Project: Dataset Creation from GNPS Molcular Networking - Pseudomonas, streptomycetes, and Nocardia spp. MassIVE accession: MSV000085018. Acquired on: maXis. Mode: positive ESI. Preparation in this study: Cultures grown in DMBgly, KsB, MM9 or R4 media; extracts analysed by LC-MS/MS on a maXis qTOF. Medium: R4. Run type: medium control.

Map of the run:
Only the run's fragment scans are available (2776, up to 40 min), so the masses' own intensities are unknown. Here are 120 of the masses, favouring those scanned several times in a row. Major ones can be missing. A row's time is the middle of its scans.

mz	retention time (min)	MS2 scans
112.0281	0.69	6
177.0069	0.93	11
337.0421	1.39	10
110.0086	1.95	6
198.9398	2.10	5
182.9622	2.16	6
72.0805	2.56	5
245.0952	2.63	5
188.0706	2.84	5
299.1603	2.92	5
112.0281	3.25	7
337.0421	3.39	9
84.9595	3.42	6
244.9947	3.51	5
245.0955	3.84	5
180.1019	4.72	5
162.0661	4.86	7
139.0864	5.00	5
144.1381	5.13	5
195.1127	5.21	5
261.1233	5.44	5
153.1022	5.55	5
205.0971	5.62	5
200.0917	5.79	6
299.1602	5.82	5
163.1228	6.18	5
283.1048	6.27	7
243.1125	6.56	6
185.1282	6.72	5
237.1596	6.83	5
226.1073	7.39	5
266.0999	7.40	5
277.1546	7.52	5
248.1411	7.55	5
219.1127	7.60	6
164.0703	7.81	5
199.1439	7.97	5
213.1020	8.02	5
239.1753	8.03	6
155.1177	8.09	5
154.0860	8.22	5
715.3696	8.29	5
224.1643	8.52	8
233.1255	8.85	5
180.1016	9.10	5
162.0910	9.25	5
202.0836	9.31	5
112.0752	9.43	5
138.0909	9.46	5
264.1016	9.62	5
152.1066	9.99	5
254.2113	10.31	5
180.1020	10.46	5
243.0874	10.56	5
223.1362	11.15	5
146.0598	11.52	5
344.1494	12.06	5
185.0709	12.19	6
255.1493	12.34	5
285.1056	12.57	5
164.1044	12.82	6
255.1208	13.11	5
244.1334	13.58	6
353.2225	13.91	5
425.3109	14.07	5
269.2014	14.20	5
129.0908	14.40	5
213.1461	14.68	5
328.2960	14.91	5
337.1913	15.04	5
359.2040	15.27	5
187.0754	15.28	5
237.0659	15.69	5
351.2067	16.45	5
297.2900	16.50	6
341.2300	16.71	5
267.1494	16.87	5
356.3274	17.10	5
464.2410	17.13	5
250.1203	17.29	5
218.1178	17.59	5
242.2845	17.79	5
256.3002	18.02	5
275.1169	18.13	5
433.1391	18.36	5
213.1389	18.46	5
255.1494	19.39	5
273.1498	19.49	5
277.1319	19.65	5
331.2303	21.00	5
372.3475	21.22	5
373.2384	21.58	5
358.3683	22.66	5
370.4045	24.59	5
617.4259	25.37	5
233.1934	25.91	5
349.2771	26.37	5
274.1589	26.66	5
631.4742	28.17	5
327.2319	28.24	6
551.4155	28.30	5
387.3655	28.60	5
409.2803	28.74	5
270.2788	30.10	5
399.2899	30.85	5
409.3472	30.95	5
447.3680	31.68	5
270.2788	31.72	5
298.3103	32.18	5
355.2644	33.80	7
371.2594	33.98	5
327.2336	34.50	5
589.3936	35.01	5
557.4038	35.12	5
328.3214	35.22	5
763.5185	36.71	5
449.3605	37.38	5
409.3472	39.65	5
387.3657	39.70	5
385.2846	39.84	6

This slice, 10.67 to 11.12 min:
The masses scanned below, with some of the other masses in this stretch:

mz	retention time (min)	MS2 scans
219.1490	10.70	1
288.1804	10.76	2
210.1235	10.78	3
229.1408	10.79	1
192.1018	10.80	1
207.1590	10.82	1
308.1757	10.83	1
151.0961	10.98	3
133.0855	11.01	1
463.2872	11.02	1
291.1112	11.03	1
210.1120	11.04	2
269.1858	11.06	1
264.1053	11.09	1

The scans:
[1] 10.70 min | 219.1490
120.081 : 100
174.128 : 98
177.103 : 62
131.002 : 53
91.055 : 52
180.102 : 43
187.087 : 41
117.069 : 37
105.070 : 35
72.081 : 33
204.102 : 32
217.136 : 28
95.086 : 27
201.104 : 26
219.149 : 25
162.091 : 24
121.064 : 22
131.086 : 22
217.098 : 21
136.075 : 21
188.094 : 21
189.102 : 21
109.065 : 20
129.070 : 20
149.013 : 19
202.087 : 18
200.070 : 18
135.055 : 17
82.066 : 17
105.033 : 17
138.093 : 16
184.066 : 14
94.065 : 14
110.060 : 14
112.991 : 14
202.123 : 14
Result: Likely formula C13H18N2O ([M+H]+, ion C13H19N2O+). Estimated probability 0.79.
Peak assignments: 72.081 = C4H10N+ loss of C9H9NO; 82.066 = C5H8N+ loss of C8H11NO; 91.055 = C7H7+ loss of C6H12N2O; 94.065 = C6H8N+ loss of C7H11NO; 95.086 = C7H11+ loss of C6H8N2O; 105.033 = C7H5O+ loss of C6H14N2; 105.070 = C8H9+ loss of C5H10N2O; 109.065 = C7H9O+ loss of C6H10N2; 110.060 = C6H8NO+ loss of C7H11N; 117.069 = C9H9+ loss of C4H10N2O; 120.081 = C8H10N+ loss of C5H9NO; 121.064 = C8H9O+ loss of C5H10N2; 129.070 = C10H9+ loss of C3H10N2O; 131.086 = C10H11+ loss of C3H8N2O; 135.055 = C7H7N2O+ loss of C6H12; 136.075 = C8H10NO+ loss of C5H9N; 162.091 = C10H12NO+ loss of C3H7N; 174.128 = C12H16N+ loss of CH3NO; 177.103 = C10H13N2O+ loss of C3H6; 189.102 = C11H13N2O+ loss of C2H6; 202.123 = C13H16NO+ loss of NH3; 219.149 = C13H19N2O+ (precursor)

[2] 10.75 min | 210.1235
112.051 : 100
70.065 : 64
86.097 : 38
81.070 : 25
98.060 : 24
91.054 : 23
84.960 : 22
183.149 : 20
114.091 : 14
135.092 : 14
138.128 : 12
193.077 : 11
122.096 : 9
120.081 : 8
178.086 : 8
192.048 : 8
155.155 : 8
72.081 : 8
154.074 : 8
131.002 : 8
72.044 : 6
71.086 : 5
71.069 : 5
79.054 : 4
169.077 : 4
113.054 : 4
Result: Likely formula C10H15N3O2 ([M+H]+, ion C10H16N3O2+). Estimated probability 0.78.
Peak assignments: 70.065 = C4H8N+ loss of C6H8N2O2; 71.086 = C5H11+ loss of C5H5N3O2; 72.044 = C3H6NO+ loss of C7H10N2O; 72.081 = C4H10N+ loss of C6H6N2O2; 79.054 = C6H7+ loss of C4H9N3O2; 81.070 = C6H9+ loss of C4H7N3O2; 86.097 = C5H12N+ loss of C5H4N2O2; 91.054 = C7H7+ loss of C3H9N3O2; 98.060 = C5H8NO+ loss of C5H8N2O; 112.051 = C4H6N3O+ loss of C6H10O; 114.091 = C6H12NO+ loss of C4H4N2O; 120.081 = C8H10N+ loss of C2H6N2O2; 122.096 = C8H12N+ loss of C2H4N2O2; 135.092 = C8H11N2+ loss of C2H5NO2; 138.128 = C9H16N+ loss of CN2O2

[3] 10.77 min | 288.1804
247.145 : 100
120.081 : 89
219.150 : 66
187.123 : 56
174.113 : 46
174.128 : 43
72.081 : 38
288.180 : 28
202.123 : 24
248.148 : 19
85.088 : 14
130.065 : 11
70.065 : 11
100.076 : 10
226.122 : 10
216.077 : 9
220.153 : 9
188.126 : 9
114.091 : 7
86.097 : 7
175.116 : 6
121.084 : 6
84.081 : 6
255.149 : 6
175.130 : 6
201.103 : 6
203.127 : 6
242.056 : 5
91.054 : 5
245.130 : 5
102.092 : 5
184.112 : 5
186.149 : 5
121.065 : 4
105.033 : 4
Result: Tentative composition C14H26NO5+. The call may need more than this one scan. Estimated probability 0.58.
Peak assignments: 91.054 = C7H7+; 105.033 = C7H5O+; 121.065 = C8H9O+; 174.113 = C8H16NO3+ loss of C6H10O2; 174.128 = C12H16N+; 184.112 = C13H14N+; 186.149 = C10H20NO2+ loss of C4H6O3; 202.123 = C13H16NO+; 288.180 = C14H26NO5+ (precursor)

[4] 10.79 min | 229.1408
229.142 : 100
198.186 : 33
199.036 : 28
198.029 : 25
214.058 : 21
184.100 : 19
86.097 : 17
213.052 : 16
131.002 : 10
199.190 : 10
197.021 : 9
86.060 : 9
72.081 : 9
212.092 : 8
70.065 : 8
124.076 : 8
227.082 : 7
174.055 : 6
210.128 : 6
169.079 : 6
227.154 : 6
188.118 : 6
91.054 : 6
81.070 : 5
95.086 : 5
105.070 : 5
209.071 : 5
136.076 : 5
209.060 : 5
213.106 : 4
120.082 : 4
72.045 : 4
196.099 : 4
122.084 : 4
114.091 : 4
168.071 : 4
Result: By mass alone: 86.097 C5H12N+, 72.081 C4H10N+, 70.065 C4H8N+. Possible markers: 86.097 (leucine or isoleucine immonium), 70.065 (proline immonium).

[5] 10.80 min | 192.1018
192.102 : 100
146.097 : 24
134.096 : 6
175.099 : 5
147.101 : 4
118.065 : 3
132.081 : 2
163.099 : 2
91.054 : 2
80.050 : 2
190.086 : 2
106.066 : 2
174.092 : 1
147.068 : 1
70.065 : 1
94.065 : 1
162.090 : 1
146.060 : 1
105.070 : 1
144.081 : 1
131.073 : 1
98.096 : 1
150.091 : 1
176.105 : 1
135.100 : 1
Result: The ion is C11H14NO2+. Estimated probability 0.99.
Peak assignments: 70.065 = C4H8N+ loss of C7H6O2; 80.050 = C5H6N+ loss of C6H8O2; 91.054 = C7H7+ loss of C4H7NO2; 94.065 = C6H8N+ loss of C5H6O2; 105.070 = C8H9+ loss of C3H5NO2; 106.066 = C7H8N+ loss of C4H6O2; 118.065 = C8H8N+ loss of C3H6O2; 132.081 = C9H10N+ loss of C2H4O2; 134.096 = C9H12N+ loss of C2H2O2; 144.081 = C10H10N+ loss of CH4O2; 146.060 = C9H8NO+ loss of C2H6O; 146.097 = C10H12N+ loss of CH2O2; 150.091 = C9H12NO+ loss of C2H2O; 174.092 = C11H12NO+ loss of H2O; 175.099 = C11H13NO+•; 192.102 = C11H14NO2+ (precursor)

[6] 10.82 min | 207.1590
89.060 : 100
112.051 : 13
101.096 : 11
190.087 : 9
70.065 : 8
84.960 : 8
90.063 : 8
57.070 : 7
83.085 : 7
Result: Likely formula C10H22O4 ([M+H]+, ion C10H23O4+). Estimated probability 0.96. Likely class: Organooxygen compounds.
Peak assignments: 57.070 = C4H9+ loss of C6H14O4; 83.085 = C6H11+; 89.060 = C4H9O2+ loss of C6H14O2; 101.096 = C6H13O+ loss of C4H10O3

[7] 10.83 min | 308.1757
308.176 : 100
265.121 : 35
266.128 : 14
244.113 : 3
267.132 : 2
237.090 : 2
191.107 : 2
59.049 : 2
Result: Likely formula C19H21N3O ([M+H]+, ion C19H22N3O+). Estimated probability 0.85.
Peak assignments: 59.049 = C3H7O+; 244.113 = C18H14N+; 265.121 = C16H15N3O+•; 308.176 = C19H22N3O+ (precursor)

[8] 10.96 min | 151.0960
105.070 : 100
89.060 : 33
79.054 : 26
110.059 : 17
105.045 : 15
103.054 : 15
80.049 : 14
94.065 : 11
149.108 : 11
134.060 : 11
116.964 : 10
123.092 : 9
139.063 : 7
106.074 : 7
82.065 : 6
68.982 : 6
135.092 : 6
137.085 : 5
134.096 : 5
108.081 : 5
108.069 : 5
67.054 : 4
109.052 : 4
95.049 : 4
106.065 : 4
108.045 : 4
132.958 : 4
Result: Tentative composition C6H15O4+. Some main peaks are unassigned, so the spectrum may be mixed.

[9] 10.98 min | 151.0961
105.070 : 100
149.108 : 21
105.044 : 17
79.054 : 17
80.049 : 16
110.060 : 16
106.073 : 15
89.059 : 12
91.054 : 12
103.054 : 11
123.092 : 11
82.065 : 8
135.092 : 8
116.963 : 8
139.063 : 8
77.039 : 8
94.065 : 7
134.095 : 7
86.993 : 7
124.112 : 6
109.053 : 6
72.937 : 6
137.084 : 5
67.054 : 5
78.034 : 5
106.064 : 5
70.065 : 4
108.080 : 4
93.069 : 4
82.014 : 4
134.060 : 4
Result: Tentative composition C6H15O4+. Some main peaks are unassigned, so the spectrum may be mixed.

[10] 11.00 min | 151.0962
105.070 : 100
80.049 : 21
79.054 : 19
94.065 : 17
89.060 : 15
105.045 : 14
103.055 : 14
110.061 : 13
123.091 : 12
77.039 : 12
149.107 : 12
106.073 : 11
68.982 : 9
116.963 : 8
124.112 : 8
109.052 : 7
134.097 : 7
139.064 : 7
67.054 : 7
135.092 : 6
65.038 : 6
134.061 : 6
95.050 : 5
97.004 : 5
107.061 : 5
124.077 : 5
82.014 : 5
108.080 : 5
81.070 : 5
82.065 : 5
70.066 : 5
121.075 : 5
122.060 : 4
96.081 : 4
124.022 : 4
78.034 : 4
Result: Tentative composition C6H15O4+. Some main peaks are unassigned, so the spectrum may be mixed.

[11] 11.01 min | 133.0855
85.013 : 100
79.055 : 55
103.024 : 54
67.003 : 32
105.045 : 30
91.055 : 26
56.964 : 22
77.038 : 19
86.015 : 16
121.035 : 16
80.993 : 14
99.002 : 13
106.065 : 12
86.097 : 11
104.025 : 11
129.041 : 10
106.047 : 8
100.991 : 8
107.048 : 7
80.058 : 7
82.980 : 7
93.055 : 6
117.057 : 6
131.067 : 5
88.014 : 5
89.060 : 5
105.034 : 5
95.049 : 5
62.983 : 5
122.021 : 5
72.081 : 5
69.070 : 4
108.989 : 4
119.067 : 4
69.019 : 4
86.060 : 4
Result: Neutral losses: 3 H2O to 79.055. By mass alone: 93.055 C3H9O3+, 89.060 C4H9O2+.

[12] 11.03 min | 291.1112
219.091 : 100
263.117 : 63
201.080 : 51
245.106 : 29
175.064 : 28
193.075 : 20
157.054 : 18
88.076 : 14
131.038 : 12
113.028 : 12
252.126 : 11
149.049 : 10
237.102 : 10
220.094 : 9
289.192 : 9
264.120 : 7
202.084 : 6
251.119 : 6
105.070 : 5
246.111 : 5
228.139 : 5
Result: Probably not a sample metabolite as such: calcium adduct ion, CaC11H23O6+. Estimated probability 0.53.

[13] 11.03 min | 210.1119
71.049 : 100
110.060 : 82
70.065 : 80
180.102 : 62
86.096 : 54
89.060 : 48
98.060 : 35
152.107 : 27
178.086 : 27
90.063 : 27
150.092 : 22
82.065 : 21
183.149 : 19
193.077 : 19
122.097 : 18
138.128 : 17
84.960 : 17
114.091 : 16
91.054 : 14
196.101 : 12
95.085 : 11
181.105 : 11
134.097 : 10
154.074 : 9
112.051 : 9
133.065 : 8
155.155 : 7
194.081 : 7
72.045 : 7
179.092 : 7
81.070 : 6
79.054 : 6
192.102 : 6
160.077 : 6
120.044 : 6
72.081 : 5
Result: Likely formula C11H15NO3 ([M+H]+, ion C11H16NO3+). Estimated probability 0.90.
Peak assignments: 70.065 = C4H8N+ loss of C7H8O3; 71.049 = C4H7O+ loss of C7H9NO2; 72.045 = C3H6NO+ loss of C8H10O2; 72.081 = C4H10N+ loss of C7H6O3; 79.054 = C6H7+ loss of C5H9NO3; 81.070 = C6H9+ loss of C5H7NO3; 82.065 = C5H8N+ loss of C6H8O3; 86.096 = C5H12N+ loss of C6H4O3; 91.054 = C7H7+ loss of C4H9NO3; 95.085 = C7H11+ loss of C4H5NO3; 98.060 = C5H8NO+ loss of C6H8O2; 110.060 = C6H8NO+ loss of C5H8O2; 114.091 = C6H12NO+ loss of C5H4O2; 120.044 = C7H6NO+ loss of C4H10O2; 122.097 = C8H12N+ loss of C3H4O3; 133.065 = C9H9O+ loss of C2H7NO2; 134.097 = C9H12N+ loss of C2H4O3; 138.128 = C9H16N+ loss of C2O3; 150.092 = C9H12NO+ loss of C2H4O2; 152.107 = C9H14NO+ loss of C2H2O2; 160.077 = C10H10NO+; 178.086 = C10H12NO2+ loss of CH4O; 180.102 = C10H14NO2+ loss of CH2O; 192.102 = C11H14NO2+ loss of H2O

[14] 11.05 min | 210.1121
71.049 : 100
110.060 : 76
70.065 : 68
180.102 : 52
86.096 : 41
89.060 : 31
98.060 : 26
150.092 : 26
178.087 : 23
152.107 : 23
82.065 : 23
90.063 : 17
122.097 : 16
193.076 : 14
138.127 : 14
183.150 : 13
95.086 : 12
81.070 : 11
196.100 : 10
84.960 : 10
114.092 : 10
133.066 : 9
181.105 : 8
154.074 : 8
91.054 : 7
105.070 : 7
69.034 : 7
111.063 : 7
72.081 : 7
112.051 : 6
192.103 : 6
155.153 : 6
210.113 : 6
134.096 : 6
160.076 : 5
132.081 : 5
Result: Likely formula C11H15NO3 ([M+H]+, ion C11H16NO3+). Estimated probability 0.90.
Peak assignments: 69.034 = C4H5O+ loss of C7H11NO2; 70.065 = C4H8N+ loss of C7H8O3; 71.049 = C4H7O+ loss of C7H9NO2; 72.081 = C4H10N+ loss of C7H6O3; 81.070 = C6H9+ loss of C5H7NO3; 82.065 = C5H8N+ loss of C6H8O3; 86.096 = C5H12N+ loss of C6H4O3; 91.054 = C7H7+ loss of C4H9NO3; 95.086 = C7H11+ loss of C4H5NO3; 98.060 = C5H8NO+ loss of C6H8O2; 105.070 = C8H9+ loss of C3H7NO3; 110.060 = C6H8NO+ loss of C5H8O2; 114.092 = C6H12NO+ loss of C5H4O2; 122.097 = C8H12N+ loss of C3H4O3; 132.081 = C9H10N+ loss of C2H6O3; 133.066 = C9H9O+ loss of C2H7NO2; 134.096 = C9H12N+ loss of C2H4O3; 138.127 = C9H16N+ loss of C2O3; 150.092 = C9H12NO+ loss of C2H4O2; 152.107 = C9H14NO+ loss of C2H2O2; 160.076 = C10H10NO+; 178.087 = C10H12NO2+ loss of CH4O; 180.102 = C10H14NO2+ loss of CH2O; 192.103 = C11H14NO2+ loss of H2O; 210.113 = C11H16NO3+ (precursor)

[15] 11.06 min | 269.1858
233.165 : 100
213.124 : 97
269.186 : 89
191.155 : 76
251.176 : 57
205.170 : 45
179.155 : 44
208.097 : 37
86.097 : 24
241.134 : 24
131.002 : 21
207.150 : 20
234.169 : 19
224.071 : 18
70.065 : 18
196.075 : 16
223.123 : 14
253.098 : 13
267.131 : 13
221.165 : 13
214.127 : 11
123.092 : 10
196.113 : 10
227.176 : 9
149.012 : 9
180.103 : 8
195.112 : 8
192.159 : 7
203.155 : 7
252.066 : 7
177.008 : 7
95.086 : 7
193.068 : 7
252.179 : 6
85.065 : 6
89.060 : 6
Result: Likely formula C14H24N2O3 ([M+H]+, ion C14H25N2O3+). Estimated probability 0.76.
Peak assignments: 70.065 = C4H8N+ loss of C10H17NO3; 85.065 = C5H9O+ loss of C9H16N2O2; 86.097 = C5H12N+ loss of C9H13NO3; 95.086 = C7H11+ loss of C7H14N2O3; 123.092 = C7H11N2+ loss of C7H14O3; 179.155 = C11H19N2+ loss of C3H6O3; 180.103 = C10H14NO2+ loss of C4H11NO; 191.155 = C12H19N2+ loss of C2H6O3; 195.112 = C10H15N2O2+ loss of C4H10O; 203.155 = C13H19N2+; 205.170 = C13H21N2+ loss of CH2O2 + H2O; 207.150 = C12H19N2O+ loss of C2H6O2; 213.124 = C10H17N2O3+ loss of C4H8; 221.165 = C13H21N2O+ loss of CH4O2; 227.176 = C12H23N2O2+ loss of C2H2O; 233.165 = C14H21N2O+ loss of 2 H2O; 251.176 = C14H23N2O2+ loss of H2O; 269.186 = C14H25N2O3+ (precursor)

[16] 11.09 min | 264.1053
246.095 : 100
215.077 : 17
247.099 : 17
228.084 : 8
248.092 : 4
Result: Neutral losses: H2O to 246.095. Ranked ion formulas (unconfirmed): C14H18NO2S+, score 0.52; C8H19NNaO7+, score 0.47. Top candidate: [M+H]+ of C14H17NO2S. Assuming C14H18NO2S+: fragment formulas: 246.095 C14H16NOS+, 228.084 C14H14NS+.

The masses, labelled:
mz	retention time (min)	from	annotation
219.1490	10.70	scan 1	probably C13H18N2O [M+H]+
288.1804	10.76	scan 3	tentatively C14H26NO5+
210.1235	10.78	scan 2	probably C10H15N3O2 [M+H]+
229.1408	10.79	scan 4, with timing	probably [M+Na]+ of the molecule that gives 207.1590 (C10H22O4)
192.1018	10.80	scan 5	C11H14NO2+
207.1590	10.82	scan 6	probably C10H22O4 [M+H]+
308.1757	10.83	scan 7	probably C19H21N3O [M+H]+
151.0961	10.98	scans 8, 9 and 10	tentatively C6H15O4+ (the spectrum may be mixed)
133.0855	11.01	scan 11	unassigned
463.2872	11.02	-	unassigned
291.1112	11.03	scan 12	probably a calcium adduct ion
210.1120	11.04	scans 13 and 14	probably C11H15NO3 [M+H]+
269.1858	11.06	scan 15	probably C14H24N2O3 [M+H]+
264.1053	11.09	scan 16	unassigned

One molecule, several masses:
- At 10.82 min, 2 masses probably come from one molecule, C10H22O4: 207.1590 [M+H]+ and 229.1408 [M+Na]+.